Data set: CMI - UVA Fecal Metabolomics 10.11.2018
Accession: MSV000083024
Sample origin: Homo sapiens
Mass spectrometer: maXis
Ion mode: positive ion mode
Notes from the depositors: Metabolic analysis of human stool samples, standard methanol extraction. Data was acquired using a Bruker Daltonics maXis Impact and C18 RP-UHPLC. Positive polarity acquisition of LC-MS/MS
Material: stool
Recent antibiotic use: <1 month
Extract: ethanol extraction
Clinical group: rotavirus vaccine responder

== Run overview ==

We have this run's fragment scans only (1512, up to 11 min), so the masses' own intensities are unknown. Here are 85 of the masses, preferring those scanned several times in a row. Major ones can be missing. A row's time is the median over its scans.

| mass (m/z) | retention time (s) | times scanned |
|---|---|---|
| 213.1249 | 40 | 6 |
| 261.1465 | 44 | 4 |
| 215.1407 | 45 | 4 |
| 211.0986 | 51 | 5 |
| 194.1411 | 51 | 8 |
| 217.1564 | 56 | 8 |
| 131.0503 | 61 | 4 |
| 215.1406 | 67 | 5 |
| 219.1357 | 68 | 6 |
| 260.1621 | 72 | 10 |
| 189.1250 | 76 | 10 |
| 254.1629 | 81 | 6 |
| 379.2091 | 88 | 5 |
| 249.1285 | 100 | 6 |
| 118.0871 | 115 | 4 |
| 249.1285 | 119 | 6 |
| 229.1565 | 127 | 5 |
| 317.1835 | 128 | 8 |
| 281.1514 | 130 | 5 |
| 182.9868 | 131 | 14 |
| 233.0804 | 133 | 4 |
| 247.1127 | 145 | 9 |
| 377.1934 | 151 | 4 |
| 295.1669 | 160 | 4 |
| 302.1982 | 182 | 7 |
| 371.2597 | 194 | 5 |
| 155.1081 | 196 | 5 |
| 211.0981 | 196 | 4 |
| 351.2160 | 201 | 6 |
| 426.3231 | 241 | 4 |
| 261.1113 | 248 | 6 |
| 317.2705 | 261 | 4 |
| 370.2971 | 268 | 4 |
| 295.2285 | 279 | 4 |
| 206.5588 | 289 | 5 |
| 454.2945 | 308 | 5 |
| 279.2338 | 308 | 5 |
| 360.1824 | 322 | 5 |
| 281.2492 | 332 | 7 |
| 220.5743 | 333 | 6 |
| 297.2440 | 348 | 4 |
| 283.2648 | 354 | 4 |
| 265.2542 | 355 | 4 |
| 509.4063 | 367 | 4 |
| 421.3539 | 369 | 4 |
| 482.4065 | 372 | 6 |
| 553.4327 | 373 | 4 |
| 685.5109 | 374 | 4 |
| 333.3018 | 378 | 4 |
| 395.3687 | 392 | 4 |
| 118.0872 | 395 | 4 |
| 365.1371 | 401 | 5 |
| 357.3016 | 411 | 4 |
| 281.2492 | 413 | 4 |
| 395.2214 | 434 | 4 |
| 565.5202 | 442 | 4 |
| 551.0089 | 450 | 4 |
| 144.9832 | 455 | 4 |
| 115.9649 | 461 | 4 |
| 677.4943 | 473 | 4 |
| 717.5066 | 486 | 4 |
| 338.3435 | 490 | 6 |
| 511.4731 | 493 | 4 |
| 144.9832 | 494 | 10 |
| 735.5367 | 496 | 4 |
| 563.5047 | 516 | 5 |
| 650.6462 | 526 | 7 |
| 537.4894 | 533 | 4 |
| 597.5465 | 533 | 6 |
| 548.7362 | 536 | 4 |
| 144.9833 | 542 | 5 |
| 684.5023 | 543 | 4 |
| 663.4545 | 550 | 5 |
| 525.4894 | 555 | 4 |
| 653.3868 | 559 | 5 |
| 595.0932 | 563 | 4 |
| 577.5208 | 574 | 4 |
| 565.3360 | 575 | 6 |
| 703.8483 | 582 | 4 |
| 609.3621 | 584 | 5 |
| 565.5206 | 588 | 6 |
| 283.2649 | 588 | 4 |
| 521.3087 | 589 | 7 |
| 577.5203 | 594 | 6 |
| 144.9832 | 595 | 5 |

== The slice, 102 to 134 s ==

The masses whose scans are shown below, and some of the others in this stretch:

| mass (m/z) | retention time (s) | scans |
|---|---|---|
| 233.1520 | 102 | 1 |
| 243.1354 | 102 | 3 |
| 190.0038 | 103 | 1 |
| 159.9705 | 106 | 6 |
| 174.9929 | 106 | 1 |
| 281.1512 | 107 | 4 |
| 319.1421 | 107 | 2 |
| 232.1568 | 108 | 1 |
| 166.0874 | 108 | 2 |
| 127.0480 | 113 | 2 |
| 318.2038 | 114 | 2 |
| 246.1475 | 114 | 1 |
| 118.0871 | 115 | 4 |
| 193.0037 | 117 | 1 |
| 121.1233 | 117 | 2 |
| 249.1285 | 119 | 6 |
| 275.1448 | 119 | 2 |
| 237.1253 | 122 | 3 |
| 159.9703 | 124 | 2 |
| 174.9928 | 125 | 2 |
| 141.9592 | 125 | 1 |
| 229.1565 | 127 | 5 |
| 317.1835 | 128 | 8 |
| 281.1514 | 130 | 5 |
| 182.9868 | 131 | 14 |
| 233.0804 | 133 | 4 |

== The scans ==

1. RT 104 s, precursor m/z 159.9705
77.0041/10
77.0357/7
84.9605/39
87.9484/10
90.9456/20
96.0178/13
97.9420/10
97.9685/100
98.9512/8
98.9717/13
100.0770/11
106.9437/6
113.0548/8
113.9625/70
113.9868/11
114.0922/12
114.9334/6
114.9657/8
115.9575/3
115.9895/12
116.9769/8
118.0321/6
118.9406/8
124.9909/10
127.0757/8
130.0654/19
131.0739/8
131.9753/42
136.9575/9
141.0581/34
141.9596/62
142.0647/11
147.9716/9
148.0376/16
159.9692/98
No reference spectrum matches. No confident formula. Precursor loses H2O to 141.9596, CO to 131.9753.

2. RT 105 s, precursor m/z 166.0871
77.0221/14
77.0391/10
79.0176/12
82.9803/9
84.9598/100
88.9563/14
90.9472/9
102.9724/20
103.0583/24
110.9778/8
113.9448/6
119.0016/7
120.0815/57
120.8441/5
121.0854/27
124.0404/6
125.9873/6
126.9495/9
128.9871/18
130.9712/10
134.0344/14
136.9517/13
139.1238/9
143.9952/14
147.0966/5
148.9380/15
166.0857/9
Likely formula C9H11NO2 ([M+H]+, ion C9H12NO2+). Some main peaks are unassigned, so the spectrum may be mixed.

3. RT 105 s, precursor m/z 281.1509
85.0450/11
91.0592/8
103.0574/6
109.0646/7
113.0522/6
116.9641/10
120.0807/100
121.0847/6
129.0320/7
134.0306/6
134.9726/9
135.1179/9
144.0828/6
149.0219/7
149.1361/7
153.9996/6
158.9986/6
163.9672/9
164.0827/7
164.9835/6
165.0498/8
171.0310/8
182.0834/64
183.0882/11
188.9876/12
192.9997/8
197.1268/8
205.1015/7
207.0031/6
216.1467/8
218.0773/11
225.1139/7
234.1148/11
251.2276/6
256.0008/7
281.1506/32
Likely formula C14H20N2O4 ([M+H]+, ion C14H21N2O4+). A better scan would help confirm this.
Candidates for C14H20N2O4 [M+H]+, with the chance of each:
  Val-Tyr, CC(C)C(N)C(=O)NC(Cc1ccc(O)cc1)C(=O)O 11%
  2-(5-aminopentanoylamino)-3-(4-hydroxyphenyl)propanoic acid, NCCCCC(=O)NC(Cc1ccc(O)cc1)C(=O)O 8%
  CCCC(N)C(=O)NC(Cc1ccc(O)cc1)C(=O)O 4%
  CCNCCC(=O)NC(Cc1ccc(O)cc1)C(=O)O 4%
  something else 73%
Peak formulas, by exact mass:
  281.1506 C14H21N2O4+ precursor
  234.1148 C13H16NO3+ (CH5NO lost)
  225.1139 C12H17O4+ (C2H4N2 lost)
  182.0834 C9H12NO3+ (C5H9NO lost)
  144.0828 C10H10N+
  135.1179 C10H15+
  120.0807 C8H10N+
  109.0646 C7H9O+

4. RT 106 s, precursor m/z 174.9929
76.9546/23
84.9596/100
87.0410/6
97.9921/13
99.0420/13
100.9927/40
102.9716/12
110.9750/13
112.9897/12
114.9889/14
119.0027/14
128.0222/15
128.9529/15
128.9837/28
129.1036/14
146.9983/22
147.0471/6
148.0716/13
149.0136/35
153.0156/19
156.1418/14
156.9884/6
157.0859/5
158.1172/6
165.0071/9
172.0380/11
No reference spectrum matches. No confident formula. Precursor loses CO to 146.9983, C2H2O3 to 100.9927.

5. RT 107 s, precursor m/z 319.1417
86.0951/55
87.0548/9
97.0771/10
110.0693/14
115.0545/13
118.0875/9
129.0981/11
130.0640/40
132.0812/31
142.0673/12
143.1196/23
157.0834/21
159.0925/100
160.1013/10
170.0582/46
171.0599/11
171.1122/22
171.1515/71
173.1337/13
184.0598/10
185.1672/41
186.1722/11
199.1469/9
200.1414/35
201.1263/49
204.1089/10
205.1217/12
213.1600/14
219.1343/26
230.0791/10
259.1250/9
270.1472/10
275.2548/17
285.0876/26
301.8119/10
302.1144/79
Likely formula C15H18N4O4 ([M+H]+, ion C15H19N4O4+).

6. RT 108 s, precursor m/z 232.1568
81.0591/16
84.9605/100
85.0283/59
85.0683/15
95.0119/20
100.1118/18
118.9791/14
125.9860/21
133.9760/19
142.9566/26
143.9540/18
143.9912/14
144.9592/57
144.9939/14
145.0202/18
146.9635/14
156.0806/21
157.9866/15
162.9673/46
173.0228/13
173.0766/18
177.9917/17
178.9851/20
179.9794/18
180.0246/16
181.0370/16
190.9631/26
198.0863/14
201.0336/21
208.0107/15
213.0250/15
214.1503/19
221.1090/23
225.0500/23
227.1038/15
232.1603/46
The ion is C11H22NO4+. A better scan would help confirm this. Some main peaks are unassigned, so the spectrum may be mixed.

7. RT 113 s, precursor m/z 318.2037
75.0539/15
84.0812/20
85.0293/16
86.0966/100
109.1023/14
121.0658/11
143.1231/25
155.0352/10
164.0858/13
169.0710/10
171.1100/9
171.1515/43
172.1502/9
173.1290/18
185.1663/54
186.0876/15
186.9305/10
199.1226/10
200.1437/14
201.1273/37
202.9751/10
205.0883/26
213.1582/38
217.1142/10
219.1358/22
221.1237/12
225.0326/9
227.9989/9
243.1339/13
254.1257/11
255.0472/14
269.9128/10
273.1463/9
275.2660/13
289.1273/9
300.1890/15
Tentative composition C14H28N3O5+.
Candidates for C14H27N3O5 [M+H]+, with the chance of each:
  Val-Leu-Ser, CC(C)CC(NC(=O)C(N)C(C)C)C(=O)NC(CO)C(=O)O 15%
  Leu-Val-Ser, CC(C)CC(N)C(=O)NC(C(=O)NC(CO)C(=O)O)C(C)C 11%
  Val-Ile-Ser, CCC(C)C(NC(=O)C(N)C(C)C)C(=O)NC(CO)C(=O)O 6%
  Ser-Leu-Val, CC(C)CC(NC(=O)C(N)CO)C(=O)NC(C(=O)O)C(C)C 4%
  something else 64%
Peak formulas, by exact mass:
  273.1463 C12H21N2O5+ (C2H7N lost)
  219.1358 C9H19N2O4+ (C5H9NO lost)
  201.1273 C12H15N3+•
  186.0876 C7H12N3O3+
  185.1663 C10H21N2O+
  173.1290 C8H17N2O2+
  171.1515 C9H19N2O+
  155.0352 C7H7O4+
  121.0658 C8H9O+
  109.1023 C8H13+
  86.0966 C5H12N+
  85.0293 C4H5O2+
  84.0812 C5H10N+

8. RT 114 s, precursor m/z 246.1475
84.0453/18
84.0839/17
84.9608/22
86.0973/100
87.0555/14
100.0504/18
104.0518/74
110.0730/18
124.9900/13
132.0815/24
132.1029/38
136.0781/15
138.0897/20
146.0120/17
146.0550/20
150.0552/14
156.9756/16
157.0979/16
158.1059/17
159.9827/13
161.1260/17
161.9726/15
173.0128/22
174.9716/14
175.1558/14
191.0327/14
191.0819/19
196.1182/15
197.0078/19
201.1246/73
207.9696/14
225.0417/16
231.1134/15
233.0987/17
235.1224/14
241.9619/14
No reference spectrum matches. No confident formula. Small ions: 86.0973 C5H12N+, 84.0453 C4H6NO+.

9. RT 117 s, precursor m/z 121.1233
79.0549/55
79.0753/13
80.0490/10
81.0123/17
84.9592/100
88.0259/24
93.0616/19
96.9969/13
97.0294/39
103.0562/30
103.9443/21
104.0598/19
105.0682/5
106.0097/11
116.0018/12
Tentative composition C6H17O2+. This ion alone may not settle the call.

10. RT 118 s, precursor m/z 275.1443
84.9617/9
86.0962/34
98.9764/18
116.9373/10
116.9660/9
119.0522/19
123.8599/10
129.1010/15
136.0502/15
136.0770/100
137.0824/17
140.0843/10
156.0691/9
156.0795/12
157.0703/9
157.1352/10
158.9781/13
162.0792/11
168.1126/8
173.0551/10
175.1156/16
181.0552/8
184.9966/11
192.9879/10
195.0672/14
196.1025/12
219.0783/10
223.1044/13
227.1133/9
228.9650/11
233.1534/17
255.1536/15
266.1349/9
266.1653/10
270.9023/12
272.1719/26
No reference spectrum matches. Candidate ion formulas, none certain: C12H23N2O3S+, score 0.09. Small ions: 157.1352 C8H17N2O+.

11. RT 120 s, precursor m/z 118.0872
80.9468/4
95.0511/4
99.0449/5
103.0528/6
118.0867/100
Tentative composition C5H12NO2+.

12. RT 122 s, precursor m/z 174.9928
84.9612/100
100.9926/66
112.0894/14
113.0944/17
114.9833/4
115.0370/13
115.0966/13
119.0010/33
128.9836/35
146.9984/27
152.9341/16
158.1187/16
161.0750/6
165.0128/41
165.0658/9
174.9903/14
Probably not a sample metabolite as such: calcium adduct ion, CaC4H7O5+.

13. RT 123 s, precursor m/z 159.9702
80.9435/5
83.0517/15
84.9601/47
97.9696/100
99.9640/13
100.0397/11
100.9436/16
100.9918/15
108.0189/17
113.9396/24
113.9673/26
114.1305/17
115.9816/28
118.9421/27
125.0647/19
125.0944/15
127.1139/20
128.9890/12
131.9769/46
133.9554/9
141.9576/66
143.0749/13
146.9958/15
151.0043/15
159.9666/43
Tentative composition C4H2NO4S+. A better scan would help confirm this.

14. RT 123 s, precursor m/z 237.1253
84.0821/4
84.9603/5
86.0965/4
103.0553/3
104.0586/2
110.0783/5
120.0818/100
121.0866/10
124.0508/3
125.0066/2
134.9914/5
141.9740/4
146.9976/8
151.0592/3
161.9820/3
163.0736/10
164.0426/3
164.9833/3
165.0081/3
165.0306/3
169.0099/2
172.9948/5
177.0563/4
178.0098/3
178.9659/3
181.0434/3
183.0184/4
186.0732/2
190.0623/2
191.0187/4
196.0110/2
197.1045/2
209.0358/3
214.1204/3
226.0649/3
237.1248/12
Likely formula C12H16N2O3 ([M+H]+, ion C12H17N2O3+). Likely class: Carboxylic acids and derivatives.
Peak formulas, by exact mass:
  237.1248 C12H17N2O3+ precursor
  120.0818 C8H10N+
  86.0965 C5H12N+

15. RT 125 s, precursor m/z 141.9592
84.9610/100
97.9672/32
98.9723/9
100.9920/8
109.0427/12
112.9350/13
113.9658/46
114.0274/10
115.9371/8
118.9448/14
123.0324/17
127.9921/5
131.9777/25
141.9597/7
Reads as inorganic or metal-containing ion.

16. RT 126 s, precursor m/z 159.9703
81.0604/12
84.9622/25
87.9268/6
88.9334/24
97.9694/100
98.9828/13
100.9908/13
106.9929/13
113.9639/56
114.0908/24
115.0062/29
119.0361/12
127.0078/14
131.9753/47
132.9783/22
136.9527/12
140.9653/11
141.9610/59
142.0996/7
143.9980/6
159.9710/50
Tentative composition C4H2NO4S+.

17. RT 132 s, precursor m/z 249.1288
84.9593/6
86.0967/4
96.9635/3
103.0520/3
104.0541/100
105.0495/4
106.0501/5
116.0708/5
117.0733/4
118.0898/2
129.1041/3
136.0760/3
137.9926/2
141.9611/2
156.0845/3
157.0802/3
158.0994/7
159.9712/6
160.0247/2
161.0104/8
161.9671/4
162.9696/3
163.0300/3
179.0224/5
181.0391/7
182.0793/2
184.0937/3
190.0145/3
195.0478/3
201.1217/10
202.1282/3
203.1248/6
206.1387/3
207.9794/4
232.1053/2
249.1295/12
Likely formula C10H20N2O3S ([M+H]+, ion C10H21N2O3S+). Likely class: Carboxylic acids and derivatives.
Candidates for C10H20N2O3S [M+H]+, with the chance of each:
  met-val, CSCCC(N)C(=O)NC(C(=O)O)C(C)C 14%
  something else 86%
Peak formulas, by exact mass:
  249.1295 C10H21N2O3S+ precursor
  117.0733 C6H13S+
  116.0708 C5H10NO2+
  106.0501 C3H8NO3+
  104.0541 C4H10NS+

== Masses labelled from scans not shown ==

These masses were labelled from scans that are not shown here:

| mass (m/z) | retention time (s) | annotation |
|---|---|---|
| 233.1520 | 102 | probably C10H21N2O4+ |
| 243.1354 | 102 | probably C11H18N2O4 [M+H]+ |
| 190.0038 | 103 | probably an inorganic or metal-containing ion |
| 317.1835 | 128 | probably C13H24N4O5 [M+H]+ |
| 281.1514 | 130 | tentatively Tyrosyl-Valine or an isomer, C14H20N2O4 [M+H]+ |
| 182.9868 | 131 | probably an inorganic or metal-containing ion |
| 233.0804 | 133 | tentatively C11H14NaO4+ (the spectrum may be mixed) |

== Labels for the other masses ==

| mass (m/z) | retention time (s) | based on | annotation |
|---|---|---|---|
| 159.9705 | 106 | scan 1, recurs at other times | not assigned (perhaps background, or a peak's tail) |
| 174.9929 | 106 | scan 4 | not assigned |
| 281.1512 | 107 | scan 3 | probably C14H20N2O4 [M+H]+ |
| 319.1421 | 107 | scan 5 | probably C15H18N4O4 [M+H]+ |
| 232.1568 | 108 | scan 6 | probably C11H22NO4+ (the spectrum may be mixed) |
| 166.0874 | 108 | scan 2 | probably C9H11NO2 [M+H]+ (the spectrum may be mixed) |
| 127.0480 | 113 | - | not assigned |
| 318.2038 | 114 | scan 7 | tentatively C14H28N3O5+ |
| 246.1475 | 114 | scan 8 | not assigned |
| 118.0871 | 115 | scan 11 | tentatively C5H12NO2+ |
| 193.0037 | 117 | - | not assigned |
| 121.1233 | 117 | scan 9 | tentatively C6H17O2+ |
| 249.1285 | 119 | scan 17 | probably C10H20N2O3S [M+H]+ |
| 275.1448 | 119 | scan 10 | not assigned |
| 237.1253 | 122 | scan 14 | probably C12H16N2O3 [M+H]+ |
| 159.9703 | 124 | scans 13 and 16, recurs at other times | tentatively C4H2NO4S+ (perhaps background, or a peak's tail) |
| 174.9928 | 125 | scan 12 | probably a calcium adduct ion |
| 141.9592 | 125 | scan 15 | probably an inorganic or metal-containing ion |
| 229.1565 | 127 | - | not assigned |